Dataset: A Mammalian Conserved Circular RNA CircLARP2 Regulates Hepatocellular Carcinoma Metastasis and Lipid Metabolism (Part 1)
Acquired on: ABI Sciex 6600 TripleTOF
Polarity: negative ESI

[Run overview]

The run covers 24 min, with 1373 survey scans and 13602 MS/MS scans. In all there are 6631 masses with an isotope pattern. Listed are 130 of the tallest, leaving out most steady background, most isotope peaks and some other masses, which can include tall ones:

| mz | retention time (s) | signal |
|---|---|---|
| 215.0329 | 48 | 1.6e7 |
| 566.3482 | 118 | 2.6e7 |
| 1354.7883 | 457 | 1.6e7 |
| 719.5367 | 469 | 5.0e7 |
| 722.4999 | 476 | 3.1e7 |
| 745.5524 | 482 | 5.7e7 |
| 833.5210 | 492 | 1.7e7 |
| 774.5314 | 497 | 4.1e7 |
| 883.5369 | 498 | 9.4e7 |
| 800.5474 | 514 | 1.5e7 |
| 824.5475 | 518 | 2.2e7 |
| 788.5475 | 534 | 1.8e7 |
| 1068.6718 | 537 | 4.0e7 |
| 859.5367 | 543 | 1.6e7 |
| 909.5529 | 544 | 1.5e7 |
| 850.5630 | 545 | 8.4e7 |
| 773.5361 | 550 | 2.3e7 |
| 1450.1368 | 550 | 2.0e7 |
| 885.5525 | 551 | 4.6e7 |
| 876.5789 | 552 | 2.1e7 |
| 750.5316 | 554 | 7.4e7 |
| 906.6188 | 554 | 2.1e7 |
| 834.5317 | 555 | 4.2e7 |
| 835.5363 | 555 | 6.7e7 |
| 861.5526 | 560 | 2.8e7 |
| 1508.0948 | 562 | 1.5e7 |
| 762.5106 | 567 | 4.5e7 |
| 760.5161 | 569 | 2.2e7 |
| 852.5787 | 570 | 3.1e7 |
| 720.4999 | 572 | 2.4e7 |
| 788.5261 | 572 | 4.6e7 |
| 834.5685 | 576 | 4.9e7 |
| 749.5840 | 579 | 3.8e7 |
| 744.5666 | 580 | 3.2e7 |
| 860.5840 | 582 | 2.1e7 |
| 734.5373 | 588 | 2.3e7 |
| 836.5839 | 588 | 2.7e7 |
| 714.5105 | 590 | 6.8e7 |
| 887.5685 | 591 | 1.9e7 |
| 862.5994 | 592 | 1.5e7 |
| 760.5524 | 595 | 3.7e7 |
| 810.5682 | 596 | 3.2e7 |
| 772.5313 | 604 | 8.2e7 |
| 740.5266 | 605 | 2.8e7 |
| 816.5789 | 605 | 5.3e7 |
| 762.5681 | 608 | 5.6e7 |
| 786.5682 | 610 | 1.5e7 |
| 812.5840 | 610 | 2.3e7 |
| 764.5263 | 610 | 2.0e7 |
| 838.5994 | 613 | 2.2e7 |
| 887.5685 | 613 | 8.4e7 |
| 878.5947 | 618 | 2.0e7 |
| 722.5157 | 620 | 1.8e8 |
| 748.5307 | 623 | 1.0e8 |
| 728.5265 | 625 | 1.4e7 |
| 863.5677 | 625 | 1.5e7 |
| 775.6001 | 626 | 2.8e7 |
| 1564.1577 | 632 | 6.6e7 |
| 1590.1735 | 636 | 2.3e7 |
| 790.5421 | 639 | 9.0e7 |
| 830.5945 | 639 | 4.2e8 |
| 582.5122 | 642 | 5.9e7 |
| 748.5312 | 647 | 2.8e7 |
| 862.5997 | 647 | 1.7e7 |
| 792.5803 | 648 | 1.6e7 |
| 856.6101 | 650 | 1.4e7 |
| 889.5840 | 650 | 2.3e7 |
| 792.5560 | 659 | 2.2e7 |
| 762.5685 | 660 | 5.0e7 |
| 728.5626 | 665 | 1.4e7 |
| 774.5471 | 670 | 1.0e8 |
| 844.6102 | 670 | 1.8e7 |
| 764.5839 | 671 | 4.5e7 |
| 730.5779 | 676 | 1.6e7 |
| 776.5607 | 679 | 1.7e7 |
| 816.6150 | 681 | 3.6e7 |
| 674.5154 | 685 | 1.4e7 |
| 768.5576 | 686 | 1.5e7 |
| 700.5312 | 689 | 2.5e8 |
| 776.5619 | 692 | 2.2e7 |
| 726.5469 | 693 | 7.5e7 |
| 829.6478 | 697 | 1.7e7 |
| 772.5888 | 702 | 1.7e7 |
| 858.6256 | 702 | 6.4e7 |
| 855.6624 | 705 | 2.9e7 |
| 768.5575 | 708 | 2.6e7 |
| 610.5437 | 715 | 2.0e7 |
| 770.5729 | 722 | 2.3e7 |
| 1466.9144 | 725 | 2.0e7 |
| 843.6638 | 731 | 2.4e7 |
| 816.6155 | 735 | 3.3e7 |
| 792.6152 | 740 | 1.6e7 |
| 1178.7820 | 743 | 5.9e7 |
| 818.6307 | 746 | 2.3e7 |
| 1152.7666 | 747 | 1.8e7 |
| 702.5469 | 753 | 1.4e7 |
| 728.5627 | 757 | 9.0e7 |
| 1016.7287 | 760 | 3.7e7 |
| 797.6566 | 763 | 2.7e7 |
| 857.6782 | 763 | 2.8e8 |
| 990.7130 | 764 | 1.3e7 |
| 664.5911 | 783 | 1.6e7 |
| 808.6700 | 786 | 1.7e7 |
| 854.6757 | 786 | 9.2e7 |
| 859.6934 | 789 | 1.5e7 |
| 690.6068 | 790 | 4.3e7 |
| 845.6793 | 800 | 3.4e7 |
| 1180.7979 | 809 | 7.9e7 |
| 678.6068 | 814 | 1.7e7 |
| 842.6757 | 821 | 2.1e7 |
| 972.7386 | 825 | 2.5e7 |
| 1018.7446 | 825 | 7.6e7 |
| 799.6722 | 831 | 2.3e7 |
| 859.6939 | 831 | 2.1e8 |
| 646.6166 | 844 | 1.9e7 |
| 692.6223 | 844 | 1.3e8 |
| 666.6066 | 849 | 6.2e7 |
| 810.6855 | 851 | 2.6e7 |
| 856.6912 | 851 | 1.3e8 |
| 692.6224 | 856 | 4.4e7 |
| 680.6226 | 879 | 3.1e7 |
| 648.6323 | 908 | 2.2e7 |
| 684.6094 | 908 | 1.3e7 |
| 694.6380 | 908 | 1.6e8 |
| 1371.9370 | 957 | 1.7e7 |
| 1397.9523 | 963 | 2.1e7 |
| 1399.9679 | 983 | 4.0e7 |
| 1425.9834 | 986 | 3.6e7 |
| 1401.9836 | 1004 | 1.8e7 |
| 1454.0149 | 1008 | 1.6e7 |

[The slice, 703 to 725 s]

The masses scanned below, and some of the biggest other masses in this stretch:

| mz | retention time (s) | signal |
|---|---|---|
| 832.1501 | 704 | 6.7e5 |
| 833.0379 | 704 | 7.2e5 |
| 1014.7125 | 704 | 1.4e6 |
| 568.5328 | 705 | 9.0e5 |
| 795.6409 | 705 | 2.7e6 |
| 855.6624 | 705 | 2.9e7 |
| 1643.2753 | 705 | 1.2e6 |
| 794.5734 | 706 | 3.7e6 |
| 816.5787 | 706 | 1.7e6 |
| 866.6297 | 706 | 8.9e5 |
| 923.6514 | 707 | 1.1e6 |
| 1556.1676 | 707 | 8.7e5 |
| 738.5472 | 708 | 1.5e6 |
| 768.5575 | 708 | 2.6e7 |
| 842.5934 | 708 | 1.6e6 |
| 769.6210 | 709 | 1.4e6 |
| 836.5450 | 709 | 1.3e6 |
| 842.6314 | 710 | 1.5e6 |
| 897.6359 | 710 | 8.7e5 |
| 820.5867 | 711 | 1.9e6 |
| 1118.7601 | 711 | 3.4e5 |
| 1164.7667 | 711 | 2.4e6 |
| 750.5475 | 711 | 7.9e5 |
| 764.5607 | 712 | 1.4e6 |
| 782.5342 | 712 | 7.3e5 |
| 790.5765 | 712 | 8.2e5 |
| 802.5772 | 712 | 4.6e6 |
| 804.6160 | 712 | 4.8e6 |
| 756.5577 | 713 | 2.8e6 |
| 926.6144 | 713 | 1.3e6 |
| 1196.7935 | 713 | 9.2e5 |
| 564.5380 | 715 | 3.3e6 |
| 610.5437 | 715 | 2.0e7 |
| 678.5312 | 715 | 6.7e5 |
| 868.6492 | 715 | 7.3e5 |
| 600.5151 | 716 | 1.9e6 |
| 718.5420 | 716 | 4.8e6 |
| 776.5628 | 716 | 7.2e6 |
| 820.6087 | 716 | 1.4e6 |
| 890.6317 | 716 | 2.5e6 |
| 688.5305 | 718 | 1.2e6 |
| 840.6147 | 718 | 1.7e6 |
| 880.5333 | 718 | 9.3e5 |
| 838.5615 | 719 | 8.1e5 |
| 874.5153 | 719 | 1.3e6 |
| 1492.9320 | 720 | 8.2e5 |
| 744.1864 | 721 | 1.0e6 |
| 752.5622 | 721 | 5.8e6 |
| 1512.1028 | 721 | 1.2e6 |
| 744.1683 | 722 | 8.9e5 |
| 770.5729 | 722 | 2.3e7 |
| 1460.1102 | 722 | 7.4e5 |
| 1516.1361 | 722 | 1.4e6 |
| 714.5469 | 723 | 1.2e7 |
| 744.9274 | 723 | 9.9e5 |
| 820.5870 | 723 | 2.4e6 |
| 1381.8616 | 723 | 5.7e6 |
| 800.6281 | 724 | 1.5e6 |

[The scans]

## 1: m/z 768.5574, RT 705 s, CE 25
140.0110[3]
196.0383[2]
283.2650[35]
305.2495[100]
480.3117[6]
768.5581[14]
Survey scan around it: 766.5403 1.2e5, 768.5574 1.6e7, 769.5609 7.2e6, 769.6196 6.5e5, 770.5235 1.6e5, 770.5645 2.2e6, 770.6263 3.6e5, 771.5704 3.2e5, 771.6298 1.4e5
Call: Fragments: 480.3117 C23H47NO7P-, 305.2495 C20H33O2-, 283.2650 C18H35O2-. The fragments point to phosphatidylethanolamine: PE 18:0_20:3, C43H80NO8P, [M-H]-.

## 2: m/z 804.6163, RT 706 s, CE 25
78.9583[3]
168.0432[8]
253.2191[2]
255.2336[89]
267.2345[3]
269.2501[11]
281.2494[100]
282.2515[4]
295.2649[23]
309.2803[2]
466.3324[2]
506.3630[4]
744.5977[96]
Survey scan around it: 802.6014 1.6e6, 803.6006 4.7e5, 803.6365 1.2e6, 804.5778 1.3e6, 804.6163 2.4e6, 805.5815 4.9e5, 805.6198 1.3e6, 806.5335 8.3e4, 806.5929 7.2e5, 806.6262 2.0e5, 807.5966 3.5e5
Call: Ion C44H87NO9P-, likely [M+HCOO]- of C43H86NO7P; structure open. Confidence 0.91. Class: Glycerophospholipids.

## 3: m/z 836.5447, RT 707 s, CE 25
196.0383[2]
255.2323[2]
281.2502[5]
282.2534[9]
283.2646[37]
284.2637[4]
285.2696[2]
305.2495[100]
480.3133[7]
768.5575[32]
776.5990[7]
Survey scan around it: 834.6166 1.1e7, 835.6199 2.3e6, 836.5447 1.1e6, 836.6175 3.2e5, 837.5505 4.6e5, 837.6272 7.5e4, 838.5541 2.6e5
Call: Elutes with scan 1, and together they fit one molecule, C43H80NO8P, as [M-H]- there and [M-H+HCOONa]- here. Lipid PE 38:3 (C43H80NO8P, [M-H+HCOONa]-); chains and positions are not fixed. Another ion of the same compound would help confirm this. Confidence 0.93.

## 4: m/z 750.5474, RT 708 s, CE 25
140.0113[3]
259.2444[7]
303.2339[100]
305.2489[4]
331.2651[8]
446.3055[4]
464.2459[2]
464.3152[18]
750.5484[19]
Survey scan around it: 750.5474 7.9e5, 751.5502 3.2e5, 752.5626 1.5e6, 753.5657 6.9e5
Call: Peaks explained: 464.3152 C23H47NO6P-, 331.2651 C22H35O2-, 303.2339 C20H31O2-, 259.2444 C19H31-. Ion C43H77NO7P-, likely [M-H]- of C43H78NO7P; structure open. Confidence 0.97. Class: Glycerophospholipids.

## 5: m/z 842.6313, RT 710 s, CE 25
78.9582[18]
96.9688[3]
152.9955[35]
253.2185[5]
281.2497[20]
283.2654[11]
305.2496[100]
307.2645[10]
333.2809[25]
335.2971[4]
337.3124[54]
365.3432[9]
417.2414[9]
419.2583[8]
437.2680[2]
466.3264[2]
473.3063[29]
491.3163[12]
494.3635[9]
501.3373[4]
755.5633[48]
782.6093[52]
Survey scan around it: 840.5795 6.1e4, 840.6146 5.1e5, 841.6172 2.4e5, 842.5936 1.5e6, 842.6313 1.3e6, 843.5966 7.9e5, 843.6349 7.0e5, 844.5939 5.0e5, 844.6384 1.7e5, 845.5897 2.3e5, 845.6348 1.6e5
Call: Assigned ions: 782.6093 C45H85NO7P-, 755.5633 C43H80O8P-, 473.3063 C25H46O6P-, 337.3124 C22H41O2-, 305.2496 C20H33O2-, 152.9955 C3H6O5P-. A weak lead: PC O-38:3, C46H88NO7P, [M+HCOO]-. Confidence 0.55. The spectrum may be mixed.

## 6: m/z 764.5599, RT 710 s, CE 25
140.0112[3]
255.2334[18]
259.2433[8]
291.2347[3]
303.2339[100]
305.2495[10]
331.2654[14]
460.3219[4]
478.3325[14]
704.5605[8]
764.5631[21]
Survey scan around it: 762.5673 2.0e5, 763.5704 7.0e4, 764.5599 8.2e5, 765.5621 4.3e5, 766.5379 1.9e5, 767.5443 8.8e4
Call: Tentative composition C44H79NO7P-.

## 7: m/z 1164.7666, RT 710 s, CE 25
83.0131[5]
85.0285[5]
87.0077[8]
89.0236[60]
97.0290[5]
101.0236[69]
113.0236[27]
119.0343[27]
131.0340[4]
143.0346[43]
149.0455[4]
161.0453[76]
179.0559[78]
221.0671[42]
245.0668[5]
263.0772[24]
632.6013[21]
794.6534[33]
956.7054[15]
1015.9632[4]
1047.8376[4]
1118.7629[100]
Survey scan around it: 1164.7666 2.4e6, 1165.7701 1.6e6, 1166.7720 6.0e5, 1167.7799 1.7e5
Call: The ion is C60H110NO20-. Confidence 0.97. Class: Sphingolipids.

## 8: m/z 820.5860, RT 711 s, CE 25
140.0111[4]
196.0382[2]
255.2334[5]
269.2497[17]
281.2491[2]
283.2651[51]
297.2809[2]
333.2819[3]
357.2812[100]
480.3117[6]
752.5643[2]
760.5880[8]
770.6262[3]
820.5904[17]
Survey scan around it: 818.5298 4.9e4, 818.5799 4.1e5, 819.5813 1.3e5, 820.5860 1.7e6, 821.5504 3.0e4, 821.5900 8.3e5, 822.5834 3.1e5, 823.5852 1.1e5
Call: Likely the lipid PE 40:2 (C45H86NO8P, [M+Na-2H]-). Another ion of the same compound would help confirm this. Confidence 0.88.

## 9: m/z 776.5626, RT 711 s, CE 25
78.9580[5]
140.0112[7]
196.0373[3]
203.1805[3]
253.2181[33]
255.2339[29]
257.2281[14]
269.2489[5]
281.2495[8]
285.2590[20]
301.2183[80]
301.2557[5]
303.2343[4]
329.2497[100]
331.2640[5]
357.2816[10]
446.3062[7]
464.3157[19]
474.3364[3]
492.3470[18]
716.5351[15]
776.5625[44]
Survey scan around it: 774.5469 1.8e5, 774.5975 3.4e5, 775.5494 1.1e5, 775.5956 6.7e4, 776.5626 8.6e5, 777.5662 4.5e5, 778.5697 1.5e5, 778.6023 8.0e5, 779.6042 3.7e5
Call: Fragments: 329.2497 C22H33O2-, 301.2183 C20H29O2-, 253.2181 C16H29O2-. Ion C45H79NO7P-, likely [M-H]- of C45H80NO7P; structure open. Confidence 0.97. Class: Glycerophospholipids.

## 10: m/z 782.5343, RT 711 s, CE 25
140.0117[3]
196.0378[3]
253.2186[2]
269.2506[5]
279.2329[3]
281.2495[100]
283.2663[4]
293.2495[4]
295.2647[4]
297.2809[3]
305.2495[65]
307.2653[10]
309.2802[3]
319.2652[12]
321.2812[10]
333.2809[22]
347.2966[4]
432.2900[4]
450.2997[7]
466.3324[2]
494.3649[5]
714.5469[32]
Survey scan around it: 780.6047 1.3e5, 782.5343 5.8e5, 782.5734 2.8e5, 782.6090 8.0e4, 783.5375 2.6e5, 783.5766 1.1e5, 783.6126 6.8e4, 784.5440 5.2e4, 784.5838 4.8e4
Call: Tentative composition C41H78NNaO9P-.

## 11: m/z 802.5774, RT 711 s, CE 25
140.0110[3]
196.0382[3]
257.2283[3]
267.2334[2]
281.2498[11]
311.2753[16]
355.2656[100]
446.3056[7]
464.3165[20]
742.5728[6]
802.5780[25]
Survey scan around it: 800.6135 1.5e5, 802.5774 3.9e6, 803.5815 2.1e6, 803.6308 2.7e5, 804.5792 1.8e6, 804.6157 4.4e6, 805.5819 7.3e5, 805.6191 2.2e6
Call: Assigned ions: 464.3165 C23H47NO6P-, 355.2656 C24H35O2-. The ion is C47H81NO7P-. Confidence 0.96. Class: Glycerophospholipids.

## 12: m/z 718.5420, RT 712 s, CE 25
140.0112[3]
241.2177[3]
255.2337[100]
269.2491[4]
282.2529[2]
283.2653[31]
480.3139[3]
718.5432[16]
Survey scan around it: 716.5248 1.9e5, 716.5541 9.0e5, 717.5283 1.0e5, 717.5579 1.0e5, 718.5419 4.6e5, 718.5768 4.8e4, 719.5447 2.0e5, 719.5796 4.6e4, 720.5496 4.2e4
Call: Peaks explained: 283.2653 C18H35O2-, 269.2491 C17H33O2-, 255.2337 C16H31O2-. [M-H]- of PE 16:0_18:0, C39H78NO8P (rule-based lipid annotation).

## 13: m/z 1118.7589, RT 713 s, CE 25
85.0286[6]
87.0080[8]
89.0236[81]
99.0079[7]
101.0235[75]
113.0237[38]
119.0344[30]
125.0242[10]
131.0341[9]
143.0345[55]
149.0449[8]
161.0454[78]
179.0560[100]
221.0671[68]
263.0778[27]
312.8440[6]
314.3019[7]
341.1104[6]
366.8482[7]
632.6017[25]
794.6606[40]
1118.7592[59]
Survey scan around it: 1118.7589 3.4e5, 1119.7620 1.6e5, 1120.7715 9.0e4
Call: Appears at about the same time as scan 7, which has this ion among its fragments, so it may be a piece formed before the scan. Without that clue: Ion C59H108NO18-, likely [M-H]- of C59H109NO18; structure open. Another ion of the same compound would help confirm this. Confidence 0.74.

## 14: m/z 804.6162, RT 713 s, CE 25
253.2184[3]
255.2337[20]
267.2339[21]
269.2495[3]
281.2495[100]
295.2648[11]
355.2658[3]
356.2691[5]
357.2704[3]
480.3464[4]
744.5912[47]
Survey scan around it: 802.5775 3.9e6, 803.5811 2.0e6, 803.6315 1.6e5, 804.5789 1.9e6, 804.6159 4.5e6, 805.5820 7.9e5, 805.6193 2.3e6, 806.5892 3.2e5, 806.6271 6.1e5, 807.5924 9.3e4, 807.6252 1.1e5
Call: Fragment formulas: 744.5912 C42H83NO7P-, 281.2495 C18H33O2-. Ion C44H87NO9P-, likely [M+HCOO]- of C43H86NO7P; structure open. Confidence 0.91. Class: Glycerophospholipids.

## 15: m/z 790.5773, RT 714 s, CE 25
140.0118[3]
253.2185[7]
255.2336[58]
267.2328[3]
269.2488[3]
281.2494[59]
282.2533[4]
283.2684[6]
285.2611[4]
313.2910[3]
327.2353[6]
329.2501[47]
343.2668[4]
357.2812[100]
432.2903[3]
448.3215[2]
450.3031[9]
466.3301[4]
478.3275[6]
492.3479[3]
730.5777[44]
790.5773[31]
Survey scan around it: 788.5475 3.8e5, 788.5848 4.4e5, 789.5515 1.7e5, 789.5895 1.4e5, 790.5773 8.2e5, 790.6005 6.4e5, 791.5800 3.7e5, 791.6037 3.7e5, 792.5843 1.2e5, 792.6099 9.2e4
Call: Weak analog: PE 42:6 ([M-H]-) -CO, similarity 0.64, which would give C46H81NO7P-.

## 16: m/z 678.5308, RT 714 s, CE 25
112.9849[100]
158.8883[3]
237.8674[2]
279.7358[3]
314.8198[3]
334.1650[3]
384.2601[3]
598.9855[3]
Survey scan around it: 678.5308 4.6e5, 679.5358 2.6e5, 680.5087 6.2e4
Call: Tentative composition C38H73NNaO7-. Another ion of the same compound would help confirm this.

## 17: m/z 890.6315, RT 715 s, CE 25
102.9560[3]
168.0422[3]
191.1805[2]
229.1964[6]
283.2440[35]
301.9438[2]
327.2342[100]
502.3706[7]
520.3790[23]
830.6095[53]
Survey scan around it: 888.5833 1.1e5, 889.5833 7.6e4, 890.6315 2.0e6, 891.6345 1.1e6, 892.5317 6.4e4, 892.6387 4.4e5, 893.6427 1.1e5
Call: Peaks explained: 830.6095 C49H85NO7P-, 327.2342 C22H31O2-, 283.2440 C21H31-. A weak lead: PC O-42:7, C50H88NO7P, [M+HCOO]-. Confidence 0.66.

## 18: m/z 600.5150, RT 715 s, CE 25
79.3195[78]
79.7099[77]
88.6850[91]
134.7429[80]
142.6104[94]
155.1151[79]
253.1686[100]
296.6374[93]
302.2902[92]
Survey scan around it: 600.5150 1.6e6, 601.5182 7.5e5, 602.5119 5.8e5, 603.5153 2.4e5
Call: The ion is C36H71ClNO3-. Another ion of the same compound would help confirm this. Some main peaks are unassigned, so the spectrum may be mixed.

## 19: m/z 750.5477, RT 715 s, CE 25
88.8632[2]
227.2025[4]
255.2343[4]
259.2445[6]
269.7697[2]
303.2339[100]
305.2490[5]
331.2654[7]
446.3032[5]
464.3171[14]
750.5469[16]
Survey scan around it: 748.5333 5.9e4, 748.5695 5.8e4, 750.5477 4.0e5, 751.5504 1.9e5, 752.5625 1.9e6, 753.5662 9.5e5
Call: Assigned ions: 464.3171 C23H47NO6P-, 331.2654 C22H35O2-, 303.2339 C20H31O2-. Ion C43H77NO7P-, likely [M-H]- of C43H78NO7P; structure open. Confidence 0.97. Class: Glycerophospholipids.

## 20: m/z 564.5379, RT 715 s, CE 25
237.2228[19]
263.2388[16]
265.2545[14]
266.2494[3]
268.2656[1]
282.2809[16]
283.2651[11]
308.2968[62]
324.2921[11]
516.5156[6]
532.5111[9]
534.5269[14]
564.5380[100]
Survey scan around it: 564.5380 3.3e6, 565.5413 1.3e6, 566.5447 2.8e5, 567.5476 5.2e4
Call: Appears at about the same time as scan 18, and the two masses fit one molecule, C36H71NO3, as [M+Cl]- there and [M-H]- here. Assigned product ions: 308.2968 C20H38NO-, 237.2228 C16H29O-. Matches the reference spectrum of Cer 36:1;O2: C36H71NO3, ion [M-H]-. Sum composition; the individual chains are not resolved. Class: ceramide.

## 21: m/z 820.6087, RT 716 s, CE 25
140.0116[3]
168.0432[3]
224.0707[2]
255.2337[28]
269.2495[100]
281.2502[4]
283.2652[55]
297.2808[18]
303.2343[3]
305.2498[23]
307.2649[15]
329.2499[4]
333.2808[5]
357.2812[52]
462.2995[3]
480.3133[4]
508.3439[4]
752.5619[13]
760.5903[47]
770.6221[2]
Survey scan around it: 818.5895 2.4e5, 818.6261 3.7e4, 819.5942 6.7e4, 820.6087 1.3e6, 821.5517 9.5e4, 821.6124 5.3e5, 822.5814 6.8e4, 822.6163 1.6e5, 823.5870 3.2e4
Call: Peaks explained: 357.2812 C24H37O2-, 283.2652 C18H35O2-, 269.2495 C17H33O2-. Level 3: PC 17:0_18:0 | C43H86NO8P | [M+HCOO]-.

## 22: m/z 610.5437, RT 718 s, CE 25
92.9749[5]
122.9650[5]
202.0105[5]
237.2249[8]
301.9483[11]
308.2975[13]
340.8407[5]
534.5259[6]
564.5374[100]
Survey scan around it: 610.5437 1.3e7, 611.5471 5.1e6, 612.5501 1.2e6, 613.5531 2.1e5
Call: Elutes with scan 20, and the two masses fit one molecule, C36H71NO3, as [M-H]- there and [M+HCOO]- here. The ion is then C37H72NO5-.

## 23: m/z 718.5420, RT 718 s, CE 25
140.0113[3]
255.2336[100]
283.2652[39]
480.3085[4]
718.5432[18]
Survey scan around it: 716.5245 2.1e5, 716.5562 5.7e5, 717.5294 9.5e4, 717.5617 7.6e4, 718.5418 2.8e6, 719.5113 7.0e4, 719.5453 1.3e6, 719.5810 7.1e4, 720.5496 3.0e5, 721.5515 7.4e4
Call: Assigned ions: 283.2652 C18H35O2-, 255.2336 C16H31O2-. [M-H]- of PE 16:0_18:0, C39H78NO8P (rule-based lipid annotation).

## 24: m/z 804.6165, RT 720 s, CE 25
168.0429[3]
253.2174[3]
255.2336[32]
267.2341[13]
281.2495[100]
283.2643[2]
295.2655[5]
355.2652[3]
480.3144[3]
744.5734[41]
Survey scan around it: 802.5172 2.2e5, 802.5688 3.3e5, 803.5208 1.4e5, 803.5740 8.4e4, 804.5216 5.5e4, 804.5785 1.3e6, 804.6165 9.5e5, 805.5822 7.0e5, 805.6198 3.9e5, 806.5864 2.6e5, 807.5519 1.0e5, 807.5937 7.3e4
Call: Ion C44H87NO9P-, likely [M+HCOO]- of C43H86NO7P; structure open. Confidence 0.84. Class: Glycerophospholipids. A better scan would help confirm this. The spectrum may be mixed.

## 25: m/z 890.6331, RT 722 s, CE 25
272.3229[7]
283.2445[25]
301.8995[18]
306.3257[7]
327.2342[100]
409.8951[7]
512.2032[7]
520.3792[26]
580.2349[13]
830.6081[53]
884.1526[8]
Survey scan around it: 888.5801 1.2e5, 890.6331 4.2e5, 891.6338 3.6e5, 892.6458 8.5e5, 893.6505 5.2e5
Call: Assigned ions: 830.6081 C49H85NO7P-, 520.3792 C27H55NO6P-, 327.2342 C22H31O2-. A weak lead: PC O-42:7, C50H88NO7P, [M+HCOO]-. Confidence 0.64.

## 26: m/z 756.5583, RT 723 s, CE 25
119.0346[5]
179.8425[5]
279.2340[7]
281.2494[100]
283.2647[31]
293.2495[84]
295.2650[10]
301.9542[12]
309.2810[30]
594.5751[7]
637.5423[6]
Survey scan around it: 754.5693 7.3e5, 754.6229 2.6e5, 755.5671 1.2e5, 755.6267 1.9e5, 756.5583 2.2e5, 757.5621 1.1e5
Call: Assigned ions: 293.2495 C19H33O2-, 281.2494 C18H33O2-. Ion C42H79NO8P-, likely [M-H]- of C42H80NO8P; structure open. Confidence 0.96. Class: Glycerophospholipids.

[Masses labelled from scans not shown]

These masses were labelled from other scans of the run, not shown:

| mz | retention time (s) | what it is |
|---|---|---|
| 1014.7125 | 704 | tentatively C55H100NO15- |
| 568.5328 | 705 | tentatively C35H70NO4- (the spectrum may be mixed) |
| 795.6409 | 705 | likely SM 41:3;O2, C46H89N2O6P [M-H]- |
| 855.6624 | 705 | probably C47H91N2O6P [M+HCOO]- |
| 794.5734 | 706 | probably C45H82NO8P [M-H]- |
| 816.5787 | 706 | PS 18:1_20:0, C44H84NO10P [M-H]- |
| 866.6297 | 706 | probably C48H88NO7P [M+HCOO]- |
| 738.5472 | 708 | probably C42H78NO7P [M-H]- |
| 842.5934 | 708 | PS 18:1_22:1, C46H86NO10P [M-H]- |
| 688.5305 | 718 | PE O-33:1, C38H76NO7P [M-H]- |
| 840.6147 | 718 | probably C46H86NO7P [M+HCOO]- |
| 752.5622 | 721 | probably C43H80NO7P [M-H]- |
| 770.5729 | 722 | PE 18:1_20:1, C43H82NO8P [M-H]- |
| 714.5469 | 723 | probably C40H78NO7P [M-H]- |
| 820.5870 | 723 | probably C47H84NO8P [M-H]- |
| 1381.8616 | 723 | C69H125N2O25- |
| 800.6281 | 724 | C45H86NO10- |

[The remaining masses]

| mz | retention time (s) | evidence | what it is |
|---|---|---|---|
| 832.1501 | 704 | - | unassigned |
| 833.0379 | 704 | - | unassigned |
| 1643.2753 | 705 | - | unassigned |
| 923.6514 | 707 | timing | probably [M+HCOO+HCOONa]- of the molecule that gives 855.6624 (C47H91N2O6P) |
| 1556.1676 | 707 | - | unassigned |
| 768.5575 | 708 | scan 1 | PE 18:0_20:3, C43H80NO8P [M-H]- |
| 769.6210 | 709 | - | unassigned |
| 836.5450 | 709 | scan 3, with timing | probably [M-H+HCOONa]- of the molecule that gives 768.5575 (PE 18:0_20:3) |
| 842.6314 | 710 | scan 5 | tentatively PC O-38:3, C46H88NO7P [M+HCOO]- (the spectrum may be mixed) |
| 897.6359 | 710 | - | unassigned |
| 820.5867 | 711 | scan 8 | likely PE 40:2, C45H86NO8P [M+Na-2H]- |
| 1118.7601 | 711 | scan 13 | probably C59H109NO18 [M-H]- |
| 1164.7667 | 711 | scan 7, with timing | probably [M+HCOO]- of the molecule that gives 1118.7601 (C59H109NO18) |
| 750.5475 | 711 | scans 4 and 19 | probably C43H78NO7P [M-H]- |
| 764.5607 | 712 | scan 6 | tentatively C44H79NO7P- |
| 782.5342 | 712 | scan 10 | tentatively C41H78NNaO9P- |
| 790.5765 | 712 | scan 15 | unassigned |
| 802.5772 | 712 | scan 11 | C47H81NO7P- |
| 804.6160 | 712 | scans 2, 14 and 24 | probably C43H86NO7P [M+HCOO]- |
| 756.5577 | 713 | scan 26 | probably C42H80NO8P [M-H]- |
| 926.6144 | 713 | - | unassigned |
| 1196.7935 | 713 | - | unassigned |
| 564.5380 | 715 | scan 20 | putatively Cer 36:1;O2, C36H71NO3 [M-H]- |
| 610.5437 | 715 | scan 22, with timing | probably [M+HCOO]- of the molecule that gives 564.5380 (putatively Cer 36:1;O2) |
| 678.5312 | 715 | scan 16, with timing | tentatively C38H73NNaO7-, though it may just be [M+CF3COO]- of the molecule that gives 564.5380 (putatively Cer 36:1;O2) |
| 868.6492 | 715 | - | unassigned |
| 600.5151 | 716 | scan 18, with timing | probably [M+Cl]- of the molecule that gives 564.5380 (putatively Cer 36:1;O2) |
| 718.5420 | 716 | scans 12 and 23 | PE 16:0_18:0, C39H78NO8P [M-H]- |
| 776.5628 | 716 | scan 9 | probably C45H80NO7P [M-H]- |
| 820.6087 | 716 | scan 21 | PC 17:0_18:0, C43H86NO8P [M+HCOO]- |
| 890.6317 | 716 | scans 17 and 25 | tentatively PC O-42:7, C50H88NO7P [M+HCOO]- |
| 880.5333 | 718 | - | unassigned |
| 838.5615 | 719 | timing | probably [M-H+HCOONa]- of the molecule that gives 770.5729 (PE 18:1_20:1) |
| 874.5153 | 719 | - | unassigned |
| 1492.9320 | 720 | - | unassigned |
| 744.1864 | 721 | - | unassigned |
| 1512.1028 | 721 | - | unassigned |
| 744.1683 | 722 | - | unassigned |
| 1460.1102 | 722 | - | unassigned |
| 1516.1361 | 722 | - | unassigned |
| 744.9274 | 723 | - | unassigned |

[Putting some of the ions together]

- At 705 s, 2 masses probably come from one molecule, C47H91N2O6P: 855.6624 [M+HCOO]- and 923.6514 [M+HCOO+HCOONa]-.
- At 708 s, 2 masses probably come from one molecule, PE 18:0_20:3 (C43H80NO8P): 768.5575 [M-H]- and 836.5450 [M-H+HCOONa]-.
- At 711 s, 2 masses probably come from one molecule, C59H109NO18: 1118.7601 [M-H]- and 1164.7667 [M+HCOO]-.
- At 715 s, 3 masses probably come from one molecule, putatively Cer 36:1;O2 (C36H71NO3): 564.5380 [M-H]-, 610.5437 [M+HCOO]- and 600.5151 [M+Cl]-.
- At 722 s, 2 masses probably come from one molecule, PE 18:1_20:1 (C43H82NO8P): 770.5729 [M-H]- and 838.5615 [M-H+HCOONa]-.